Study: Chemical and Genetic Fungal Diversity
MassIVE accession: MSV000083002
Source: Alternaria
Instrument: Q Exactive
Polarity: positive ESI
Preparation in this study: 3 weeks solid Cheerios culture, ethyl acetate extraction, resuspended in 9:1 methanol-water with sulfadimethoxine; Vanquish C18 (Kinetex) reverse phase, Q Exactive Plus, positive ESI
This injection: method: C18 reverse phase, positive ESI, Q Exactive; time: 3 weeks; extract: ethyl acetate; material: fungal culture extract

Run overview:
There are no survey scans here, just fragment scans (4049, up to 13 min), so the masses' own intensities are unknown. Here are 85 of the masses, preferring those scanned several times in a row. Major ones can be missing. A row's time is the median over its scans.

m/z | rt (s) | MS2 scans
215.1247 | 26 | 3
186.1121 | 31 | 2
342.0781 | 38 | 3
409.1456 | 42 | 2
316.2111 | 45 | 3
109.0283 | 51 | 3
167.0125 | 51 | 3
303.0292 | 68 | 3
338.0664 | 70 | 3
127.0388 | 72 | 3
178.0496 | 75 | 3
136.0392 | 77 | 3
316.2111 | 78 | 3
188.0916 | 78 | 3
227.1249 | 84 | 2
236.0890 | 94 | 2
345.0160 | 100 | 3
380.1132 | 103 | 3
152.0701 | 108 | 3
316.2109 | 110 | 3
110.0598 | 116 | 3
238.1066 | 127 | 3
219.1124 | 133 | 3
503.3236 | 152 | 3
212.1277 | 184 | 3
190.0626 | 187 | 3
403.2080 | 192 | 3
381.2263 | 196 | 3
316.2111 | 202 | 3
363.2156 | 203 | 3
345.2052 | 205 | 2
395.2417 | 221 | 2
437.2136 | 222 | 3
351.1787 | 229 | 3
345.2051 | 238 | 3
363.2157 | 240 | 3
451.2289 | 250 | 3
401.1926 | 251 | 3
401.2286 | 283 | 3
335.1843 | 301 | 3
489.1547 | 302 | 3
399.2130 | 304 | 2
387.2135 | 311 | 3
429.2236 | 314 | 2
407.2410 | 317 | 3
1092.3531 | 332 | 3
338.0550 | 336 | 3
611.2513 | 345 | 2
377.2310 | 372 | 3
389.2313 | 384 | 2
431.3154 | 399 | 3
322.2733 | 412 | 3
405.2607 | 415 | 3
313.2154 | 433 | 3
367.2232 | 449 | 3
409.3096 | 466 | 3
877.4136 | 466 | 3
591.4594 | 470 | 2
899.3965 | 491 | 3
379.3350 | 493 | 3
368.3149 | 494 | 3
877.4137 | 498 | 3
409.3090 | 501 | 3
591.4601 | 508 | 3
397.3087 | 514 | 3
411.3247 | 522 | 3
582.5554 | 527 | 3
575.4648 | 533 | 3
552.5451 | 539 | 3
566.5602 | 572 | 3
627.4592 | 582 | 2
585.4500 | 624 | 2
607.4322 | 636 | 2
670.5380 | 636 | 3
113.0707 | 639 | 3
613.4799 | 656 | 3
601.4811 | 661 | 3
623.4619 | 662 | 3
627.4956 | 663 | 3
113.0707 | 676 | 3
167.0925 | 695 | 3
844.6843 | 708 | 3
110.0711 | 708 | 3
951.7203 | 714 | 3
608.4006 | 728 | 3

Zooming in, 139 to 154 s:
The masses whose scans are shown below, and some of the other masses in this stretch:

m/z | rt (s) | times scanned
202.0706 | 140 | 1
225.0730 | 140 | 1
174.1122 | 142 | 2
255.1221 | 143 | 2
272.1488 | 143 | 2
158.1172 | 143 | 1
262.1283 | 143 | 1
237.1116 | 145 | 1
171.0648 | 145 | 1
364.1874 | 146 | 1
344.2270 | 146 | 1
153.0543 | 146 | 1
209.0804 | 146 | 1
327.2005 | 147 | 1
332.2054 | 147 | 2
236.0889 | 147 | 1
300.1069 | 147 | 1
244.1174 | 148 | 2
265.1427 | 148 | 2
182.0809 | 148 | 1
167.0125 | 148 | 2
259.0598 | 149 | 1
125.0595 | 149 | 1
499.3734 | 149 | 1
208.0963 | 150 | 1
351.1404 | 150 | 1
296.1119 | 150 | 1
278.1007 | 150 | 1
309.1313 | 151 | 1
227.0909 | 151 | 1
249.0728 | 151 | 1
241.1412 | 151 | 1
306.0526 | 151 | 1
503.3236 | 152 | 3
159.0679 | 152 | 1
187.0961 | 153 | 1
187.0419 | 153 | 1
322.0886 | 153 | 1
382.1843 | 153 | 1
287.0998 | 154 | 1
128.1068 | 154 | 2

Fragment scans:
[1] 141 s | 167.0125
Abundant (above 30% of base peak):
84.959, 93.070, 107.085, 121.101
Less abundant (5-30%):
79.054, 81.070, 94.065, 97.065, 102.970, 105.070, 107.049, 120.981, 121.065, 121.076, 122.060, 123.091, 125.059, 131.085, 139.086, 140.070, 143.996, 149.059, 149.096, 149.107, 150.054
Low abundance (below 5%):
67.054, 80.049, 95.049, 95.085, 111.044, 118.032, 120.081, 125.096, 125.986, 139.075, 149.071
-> Reads as inorganic or metal-containing ion. This scan alone may not settle the call. Confidence 0.78.

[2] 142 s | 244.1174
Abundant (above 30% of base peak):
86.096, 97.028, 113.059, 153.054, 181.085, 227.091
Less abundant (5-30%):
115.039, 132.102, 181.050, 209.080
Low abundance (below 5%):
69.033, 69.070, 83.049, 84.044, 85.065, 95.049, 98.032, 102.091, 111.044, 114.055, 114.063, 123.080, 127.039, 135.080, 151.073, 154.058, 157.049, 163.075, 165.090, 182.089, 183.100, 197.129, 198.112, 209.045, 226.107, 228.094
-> The ion is C11H18NO5+. Confidence 1.00.
Assigned peaks:
m/z 69.070 C5H9+ (C6H9NO5 lost)
m/z 97.028 C5H5O2+ (C6H13NO3 lost)
m/z 113.059 C6H9O2+ (C5H9NO3 lost)
m/z 115.039 C5H7O3+ (C6H11NO2 lost)
m/z 153.054 C8H9O3+ (C3H9NO2 lost)
m/z 181.050 C9H9O4+
m/z 181.085 C10H13O3+ (CH5NO2 lost)
m/z 209.080 C11H13O4+ (H2O + NH3 lost)
m/z 227.091 C11H15O5+ (NH3 lost)

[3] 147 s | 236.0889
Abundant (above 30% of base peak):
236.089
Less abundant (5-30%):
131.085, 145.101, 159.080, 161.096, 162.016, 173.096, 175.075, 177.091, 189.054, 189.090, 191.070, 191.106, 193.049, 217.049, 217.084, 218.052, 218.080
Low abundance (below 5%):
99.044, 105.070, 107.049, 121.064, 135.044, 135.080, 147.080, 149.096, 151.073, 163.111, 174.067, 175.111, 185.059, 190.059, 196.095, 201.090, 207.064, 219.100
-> The ion is C10H15NNaO4+. This ion alone may not settle the call.

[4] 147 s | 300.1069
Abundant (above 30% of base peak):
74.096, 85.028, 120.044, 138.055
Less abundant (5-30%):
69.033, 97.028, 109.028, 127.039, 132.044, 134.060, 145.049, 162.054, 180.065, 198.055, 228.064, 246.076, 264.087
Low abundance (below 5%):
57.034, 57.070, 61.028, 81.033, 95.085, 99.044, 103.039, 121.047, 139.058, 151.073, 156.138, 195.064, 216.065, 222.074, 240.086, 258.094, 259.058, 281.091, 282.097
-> Likely formula C13H17NO7 ([M+H]+, ion C13H18NO7+). Confidence 0.98.
Assigned peaks:
m/z 69.033 C4H5O+
m/z 74.096 C4H12N+
m/z 85.028 C4H5O2+
m/z 97.028 C5H5O2+
m/z 109.028 C6H5O2+ (C7H13NO5 lost)
m/z 120.044 C7H6NO+ (C6H12O6 lost)
m/z 127.039 C6H7O3+ (C7H11NO4 lost)
m/z 132.044 C8H6NO+ (C5H12O6 lost)
m/z 134.060 C8H8NO+ (C5H10O6 lost)
m/z 138.055 C7H8NO2+ (C6H10O5 lost)
m/z 145.049 C6H9O4+ (C7H9NO3 lost)
m/z 162.054 C9H8NO2+ (C4H10O5 lost)
m/z 180.065 C9H10NO3+ (C4H8O4 lost)
m/z 198.055 C12H8NO2+
m/z 216.065 C12H10NO3+
m/z 228.064 C13H10NO3+
m/z 246.076 C13H12NO4+ (3 H2O lost)
m/z 264.087 C13H14NO5+ (2 H2O lost)
Chance of each structure for C13H17NO7 [M+H]+:
O=C(O)c1ccccc1NC1OC(CO)C(O)C(O)C1O 0.36
anthraniloyl-O-glucose, Nc1ccccc1C(=O)OC1OC(CO)C(O)C(O)C1O 0.05
other 0.59

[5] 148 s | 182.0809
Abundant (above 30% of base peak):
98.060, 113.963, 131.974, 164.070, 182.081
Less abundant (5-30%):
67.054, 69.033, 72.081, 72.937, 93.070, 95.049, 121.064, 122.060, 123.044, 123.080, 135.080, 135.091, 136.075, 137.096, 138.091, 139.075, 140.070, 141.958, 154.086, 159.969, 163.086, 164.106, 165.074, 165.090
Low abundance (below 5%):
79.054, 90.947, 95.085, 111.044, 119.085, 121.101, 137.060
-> Likely formula C9H11NO3 ([M+H]+, ion C9H12NO3+). Confidence 0.81.
Assigned peaks:
m/z 67.054 C5H7+ (C4H5NO3 lost)
m/z 69.033 C4H5O+ (C5H7NO2 lost)
m/z 79.054 C6H7+ (C3H5NO3 lost)
m/z 93.070 C7H9+ (C2H3NO3 lost)
m/z 95.049 C6H7O+ (C3H5NO2 lost)
m/z 95.085 C7H11+ (C2HNO3 lost)
m/z 98.060 C5H8NO+ (C4H4O2 lost)
m/z 111.044 C6H7O2+ (C3H5NO lost)
m/z 121.064 C8H9O+ (CH3NO2 lost)
m/z 122.060 C7H8NO+ (C2H4O2 lost)
m/z 123.044 C7H7O2+ (C2H5NO lost)
m/z 123.080 C8H11O+ (CHNO2 lost)
m/z 136.075 C8H10NO+ (CH2O2 lost)
m/z 137.060 C8H9O2+ (CH3NO lost)
m/z 138.091 C8H12NO+ (CO2 lost)
m/z 139.075 C8H11O2+ (HNCO lost)
m/z 140.070 C7H10NO2+ (C2H2O lost)
m/z 154.086 C8H12NO2+ (CO lost)
m/z 164.070 C9H10NO2+ (H2O lost)
m/z 182.081 C9H12NO3+ (precursor)
Chance of each structure for C9H11NO3 [M+H]+:
Styramate, NC(=O)OCC(O)c1ccccc1 0.10
other 0.90

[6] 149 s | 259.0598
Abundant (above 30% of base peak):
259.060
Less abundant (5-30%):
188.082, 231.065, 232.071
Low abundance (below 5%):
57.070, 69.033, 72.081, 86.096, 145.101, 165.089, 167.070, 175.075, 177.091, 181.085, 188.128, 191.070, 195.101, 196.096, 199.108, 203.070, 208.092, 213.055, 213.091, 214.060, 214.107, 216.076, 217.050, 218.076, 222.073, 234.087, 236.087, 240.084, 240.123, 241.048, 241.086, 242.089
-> Precursor loses CO to 231.065, C2H2O to 217.050. By mass alone: 72.081 C4H10N+, 69.033 C4H5O+, 57.070 C4H9+.

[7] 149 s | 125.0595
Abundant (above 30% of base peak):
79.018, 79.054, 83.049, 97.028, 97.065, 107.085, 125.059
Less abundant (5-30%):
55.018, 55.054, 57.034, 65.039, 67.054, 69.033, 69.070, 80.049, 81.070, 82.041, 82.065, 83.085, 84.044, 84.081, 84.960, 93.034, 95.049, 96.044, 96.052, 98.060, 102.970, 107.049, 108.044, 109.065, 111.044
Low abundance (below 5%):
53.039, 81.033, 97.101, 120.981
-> Level 4: C7H9O2+.
Assigned peaks:
m/z 53.039 C4H5+ (C3H4O2 lost)
m/z 55.018 C3H3O+ (C4H6O lost)
m/z 55.054 C4H7+ (C3H2O2 lost)
m/z 57.034 C3H5O+ (C4H4O lost)
m/z 65.039 C5H5+ (C2H4O2 lost)
m/z 67.054 C5H7+ (C2H2O2 lost)
m/z 69.033 C4H5O+ (C3H4O lost)
m/z 69.070 C5H9+ (C2O2 lost)
m/z 79.018 C5H3O+ (C2H6O lost)
m/z 79.054 C6H7+ (CH2O2 lost)
m/z 81.033 C5H5O+ (C2H4O lost)
m/z 81.070 C6H9+ (CO2 lost)
m/z 83.049 C5H7O+ (C2H2O lost)
m/z 93.034 C6H5O+ (CH4O lost)
m/z 95.049 C6H7O+ (CH2O lost)
m/z 97.028 C5H5O2+ (C2H4 lost)
m/z 97.065 C6H9O+ (CO lost)
m/z 107.049 C7H7O+ (H2O lost)
m/z 111.044 C6H7O2+ (CH2 lost)
m/z 125.059 C7H9O2+ (precursor)

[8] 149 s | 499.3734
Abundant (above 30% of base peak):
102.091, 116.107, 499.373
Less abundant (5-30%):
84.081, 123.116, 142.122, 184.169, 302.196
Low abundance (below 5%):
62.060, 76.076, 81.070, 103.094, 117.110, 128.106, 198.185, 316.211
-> Likely formula C27H50N2O6 ([M+H]+, ion C27H51N2O6+). Confidence 0.97.
Assigned peaks:
m/z 81.070 C6H9+
m/z 84.081 C5H10N+
m/z 102.091 C5H12NO+
m/z 116.107 C6H14NO+
m/z 123.116 C9H15+
m/z 128.106 C7H14NO+
m/z 142.122 C8H16NO+
m/z 184.169 C11H22NO+
m/z 198.185 C12H24NO+
m/z 302.196 C15H28NO5+ (C12H23NO lost)
m/z 499.373 C27H51N2O6+ (precursor)

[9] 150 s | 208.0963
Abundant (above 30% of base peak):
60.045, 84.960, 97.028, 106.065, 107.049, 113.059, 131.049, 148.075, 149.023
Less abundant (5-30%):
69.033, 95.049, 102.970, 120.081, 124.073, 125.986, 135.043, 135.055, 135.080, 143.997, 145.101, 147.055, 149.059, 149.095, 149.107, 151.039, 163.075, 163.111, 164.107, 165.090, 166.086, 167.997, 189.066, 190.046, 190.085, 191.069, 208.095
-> Likely formula C11H13NO3 ([M+H]+, ion C11H14NO3+). Confidence 0.93.
Assigned peaks:
m/z 60.045 C2H6NO+ (C9H8O2 lost)
m/z 69.033 C4H5O+ (C7H9NO2 lost)
m/z 95.049 C6H7O+ (C5H7NO2 lost)
m/z 97.028 C5H5O2+ (C6H9NO lost)
m/z 106.065 C7H8N+ (C4H6O3 lost)
m/z 107.049 C7H7O+ (C4H7NO2 lost)
m/z 113.059 C6H9O2+ (C5H5NO lost)
m/z 120.081 C8H10N+ (C3H4O3 lost)
m/z 131.049 C9H7O+ (C2H7NO2 lost)
m/z 135.043 C8H7O2+ (C3H7NO lost)
m/z 135.080 C9H11O+ (C2H3NO2 lost)
m/z 148.075 C9H10NO+ (C2H4O2 lost)
m/z 149.023 C8H5O3+ (C3H9N lost)
m/z 149.059 C9H9O2+ (C2H5NO lost)
m/z 149.095 C10H13O+ (CHNO2 lost)
m/z 151.039 C8H7O3+ (C3H7N lost)
m/z 163.075 C10H11O2+ (CH3NO lost)
m/z 164.107 C10H14NO+ (CO2 lost)
m/z 165.090 C10H13O2+ (HNCO lost)
m/z 166.086 C9H12NO2+ (C2H2O lost)
m/z 190.085 C11H12NO2+ (H2O lost)
m/z 208.095 C11H14NO3+ (precursor)
Chance of each structure for C11H13NO3 [M+H]+:
3-acetamido-3-phenylpropanoic acid, CC(=O)NC(CC(=O)O)c1ccccc1 0.39
other 0.61

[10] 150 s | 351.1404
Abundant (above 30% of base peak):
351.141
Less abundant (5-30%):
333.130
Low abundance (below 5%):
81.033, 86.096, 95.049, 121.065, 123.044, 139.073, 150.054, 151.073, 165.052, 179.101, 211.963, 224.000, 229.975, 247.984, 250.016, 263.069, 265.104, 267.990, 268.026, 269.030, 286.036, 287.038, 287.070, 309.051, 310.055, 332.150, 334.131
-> Likely formula C16H24O7 ([M+Na]+, ion C16H24NaO7+). Confidence 0.85.
Assigned peaks:
m/z 81.033 C5H5O+
m/z 95.049 C6H7O+
m/z 121.065 C8H9O+
m/z 151.073 C7H12NaO2+
m/z 265.104 C12H18NaO5+ (C4H6O2 lost)
m/z 333.130 C16H22NaO6+ (H2O lost)
m/z 351.141 C16H24NaO7+ (precursor)

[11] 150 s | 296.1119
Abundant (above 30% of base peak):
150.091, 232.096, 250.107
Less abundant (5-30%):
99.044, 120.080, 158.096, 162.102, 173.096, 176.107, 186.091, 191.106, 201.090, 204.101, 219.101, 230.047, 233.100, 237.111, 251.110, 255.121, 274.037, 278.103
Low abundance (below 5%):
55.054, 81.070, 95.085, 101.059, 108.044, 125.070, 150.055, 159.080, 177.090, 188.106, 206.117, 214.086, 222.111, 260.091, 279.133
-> Likely formula C14H17NO6 ([M+H]+, ion C14H18NO6+). Confidence 0.95.
Assigned peaks:
m/z 99.044 C5H7O2+ (C9H11NO4 lost)
m/z 101.059 C5H9O2+ (C9H9NO4 lost)
m/z 120.080 C8H10N+ (C6H8O6 lost)
m/z 150.091 C9H12NO+ (C5H6O5 lost)
m/z 158.096 C11H12N+ (C3H6O6 lost)
m/z 173.096 C12H13O+ (C2H5NO5 lost)
m/z 176.107 C11H14NO+ (C3H4O5 lost)
m/z 186.091 C12H12NO+ (C2H6O5 lost)
m/z 188.106 C12H14NO+ (C2H4O5 lost)
m/z 191.106 C12H15O2+ (C2H3NO4 lost)
m/z 201.090 C13H13O2+ (CH5NO4 lost)
m/z 204.101 C12H14NO2+ (C2H4O4 lost)
m/z 214.086 C13H12NO2+
m/z 219.101 C13H15O3+ (CH3NO3 lost)
m/z 232.096 C13H14NO3+ (CH2O2 + H2O lost)
m/z 237.111 C13H17O4+ (CHNO2 lost)
m/z 250.107 C13H16NO4+ (CH2O2 lost)

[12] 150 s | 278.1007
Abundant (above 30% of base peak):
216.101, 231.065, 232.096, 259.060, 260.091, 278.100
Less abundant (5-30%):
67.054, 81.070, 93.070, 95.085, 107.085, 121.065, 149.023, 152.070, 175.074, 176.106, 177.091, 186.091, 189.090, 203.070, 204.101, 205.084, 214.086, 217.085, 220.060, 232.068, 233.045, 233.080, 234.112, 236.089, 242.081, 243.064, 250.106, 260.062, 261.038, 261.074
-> Tentative formulas, best first: C14H16NO5+ 0.86. The first would be C14H15NO5 as [M+H]+. Assuming C14H16NO5+: fragments: 260.091 C14H14NO4+, 250.106 C13H16NO4+, 243.064 C14H11O4+, 242.081 C14H12NO3+, 234.112 C13H16NO3+, 233.080 C13H13O4+, 233.045 C12H9O5+, 232.096 C13H14NO3+, 231.065 C13H11O4+, 220.060 C11H10NO4+, 217.085 C13H13O3+, 216.101 C13H14NO2+, 214.086 C13H12NO2+, 204.101 C12H14NO2+, 203.070 C12H11O3+, 189.090 C12H13O2+, 186.091 C12H12NO+, 177.091 C11H13O2+, 176.106 C11H14NO+, 175.074 C11H11O2+, 152.070 C8H10NO2+, 149.023 C8H5O3+, 121.065 C8H9O+, 107.085 C8H11+, 95.085 C7H11+, 93.070 C7H9+, 81.070 C6H9+, 67.054 C5H7+. Precursor loses H2O to 260.091, CO2 to 234.112, CH2O2 to 232.096, C2H5NO2 to 203.070.

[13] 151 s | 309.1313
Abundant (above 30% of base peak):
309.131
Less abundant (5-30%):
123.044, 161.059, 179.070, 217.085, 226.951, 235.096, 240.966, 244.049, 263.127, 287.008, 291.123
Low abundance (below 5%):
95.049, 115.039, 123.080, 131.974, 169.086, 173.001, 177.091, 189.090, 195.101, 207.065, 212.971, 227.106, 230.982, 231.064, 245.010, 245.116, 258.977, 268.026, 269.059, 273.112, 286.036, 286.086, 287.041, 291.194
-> Precursor loses CH2O2 to 263.127, CH2O2 + H2O to 245.116. By mass alone: 169.086 C9H13O3+, 123.080 C8H11O+, 123.044 C7H7O2+, 115.039 C5H7O3+, 95.049 C6H7O+.

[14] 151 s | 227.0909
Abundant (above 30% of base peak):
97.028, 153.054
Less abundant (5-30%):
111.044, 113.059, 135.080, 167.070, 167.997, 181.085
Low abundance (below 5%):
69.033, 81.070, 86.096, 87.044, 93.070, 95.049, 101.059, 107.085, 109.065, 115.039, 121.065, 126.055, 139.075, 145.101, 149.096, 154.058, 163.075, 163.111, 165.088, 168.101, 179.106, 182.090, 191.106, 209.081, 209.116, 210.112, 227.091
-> Ion formula probably C11H15O5+. Confidence 0.90.
Assigned peaks:
m/z 97.028 C5H5O2+ (C6H10O3 lost)
m/z 111.044 C6H7O2+ (C5H8O3 lost)
m/z 113.059 C6H9O2+ (C5H6O3 lost)
m/z 135.080 C9H11O+ (C2H4O4 lost)
m/z 153.054 C8H9O3+ (C3H6O2 lost)
m/z 167.070 C9H11O3+ (C2H4O2 lost)
m/z 181.085 C10H13O3+ (CH2O2 lost)
m/z 227.091 C11H15O5+ (precursor)

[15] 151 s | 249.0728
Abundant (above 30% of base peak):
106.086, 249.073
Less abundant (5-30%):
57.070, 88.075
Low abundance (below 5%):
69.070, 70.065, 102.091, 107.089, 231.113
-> Ion formula probably C11H14NaO5+. This ion alone may not settle the call. Much of the strong signal is not assigned to this ion.

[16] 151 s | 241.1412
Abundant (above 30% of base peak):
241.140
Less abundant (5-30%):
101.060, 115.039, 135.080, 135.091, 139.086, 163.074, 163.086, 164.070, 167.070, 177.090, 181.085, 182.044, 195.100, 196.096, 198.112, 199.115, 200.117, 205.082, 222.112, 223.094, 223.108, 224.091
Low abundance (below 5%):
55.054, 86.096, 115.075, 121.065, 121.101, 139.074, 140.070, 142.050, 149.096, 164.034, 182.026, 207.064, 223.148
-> Precursor loses C2H6O to 195.100. By mass alone: 149.096 C10H13O+, 135.091 C8H11N2+, 135.080 C9H11O+, 115.075 C6H11O2+, 115.039 C5H7O3+, 101.060 C5H9O2+, 86.096 C5H12N+, 55.054 C4H7+.

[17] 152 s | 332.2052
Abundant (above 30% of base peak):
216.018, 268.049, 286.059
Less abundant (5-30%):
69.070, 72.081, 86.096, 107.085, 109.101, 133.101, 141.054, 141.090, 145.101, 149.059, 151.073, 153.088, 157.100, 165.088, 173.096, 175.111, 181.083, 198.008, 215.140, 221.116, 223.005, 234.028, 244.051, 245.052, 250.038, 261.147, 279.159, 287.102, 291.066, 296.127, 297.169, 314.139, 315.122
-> Ion formula probably C16H30NO6+. This scan alone may not settle the call. Much of the strong signal is not assigned to this ion.

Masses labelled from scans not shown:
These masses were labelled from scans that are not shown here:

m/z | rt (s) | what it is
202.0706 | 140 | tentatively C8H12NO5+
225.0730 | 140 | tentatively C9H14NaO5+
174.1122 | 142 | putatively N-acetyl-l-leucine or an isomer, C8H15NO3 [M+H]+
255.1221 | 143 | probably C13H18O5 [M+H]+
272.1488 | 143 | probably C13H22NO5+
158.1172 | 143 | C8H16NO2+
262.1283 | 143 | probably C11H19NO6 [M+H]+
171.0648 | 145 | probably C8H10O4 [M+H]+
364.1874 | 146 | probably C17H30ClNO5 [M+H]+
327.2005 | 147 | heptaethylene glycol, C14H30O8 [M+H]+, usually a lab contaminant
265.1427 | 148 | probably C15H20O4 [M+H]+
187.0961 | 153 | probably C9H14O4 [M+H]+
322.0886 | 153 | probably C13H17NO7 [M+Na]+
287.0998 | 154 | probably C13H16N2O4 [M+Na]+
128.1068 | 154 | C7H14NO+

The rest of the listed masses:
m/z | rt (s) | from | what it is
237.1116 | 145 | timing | probably [M+H-H2O]+ of the molecule that gives 255.1221 (C13H18O5)
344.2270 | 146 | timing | probably [M+NH4]+ of the molecule that gives 327.2005 (heptaethylene glycol), usually a lab contaminant
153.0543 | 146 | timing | probably [M+H-H2O]+ of the molecule that gives 171.0648 (C8H10O4)
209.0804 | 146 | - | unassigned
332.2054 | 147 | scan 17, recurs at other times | tentatively C16H30NO6+ (the spectrum may be mixed) (perhaps background, or a peak's tail)
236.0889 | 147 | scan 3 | probably C10H15NNaO4+
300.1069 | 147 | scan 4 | probably C13H17NO7 [M+H]+
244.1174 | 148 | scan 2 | C11H18NO5+
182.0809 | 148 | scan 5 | probably C9H11NO3 [M+H]+
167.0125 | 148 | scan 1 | probably an inorganic or metal-containing ion
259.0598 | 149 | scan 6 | unassigned
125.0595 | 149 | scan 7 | C7H9O2+
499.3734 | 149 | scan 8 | probably C27H50N2O6 [M+H]+
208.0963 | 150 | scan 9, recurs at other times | probably C11H13NO3 [M+H]+ (perhaps background, or a peak's tail)
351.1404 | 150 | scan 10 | probably C16H24O7 [M+Na]+
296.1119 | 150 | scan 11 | probably C14H17NO6 [M+H]+
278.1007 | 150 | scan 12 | unassigned
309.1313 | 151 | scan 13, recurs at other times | unassigned (perhaps background, or a peak's tail)
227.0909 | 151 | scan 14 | tentatively C11H15O5+
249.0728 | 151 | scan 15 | tentatively C11H14NaO5+ (the spectrum may be mixed)
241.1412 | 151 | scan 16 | unassigned
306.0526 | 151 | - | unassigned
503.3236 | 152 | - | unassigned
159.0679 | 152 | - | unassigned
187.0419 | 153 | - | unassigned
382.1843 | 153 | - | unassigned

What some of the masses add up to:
- At 143 s, 2 masses probably come from one molecule, C13H18O5: 255.1221 [M+H]+ and 237.1116 [M+H-H2O]+.
- At 145 s, 2 masses probably come from one molecule, C8H10O4: 171.0648 [M+H]+ and 153.0543 [M+H-H2O]+.
- At 147 s, 2 masses probably come from one molecule, heptaethylene glycol (C14H30O8), usually a lab contaminant: 327.2005 [M+H]+ and 344.2270 [M+NH4]+.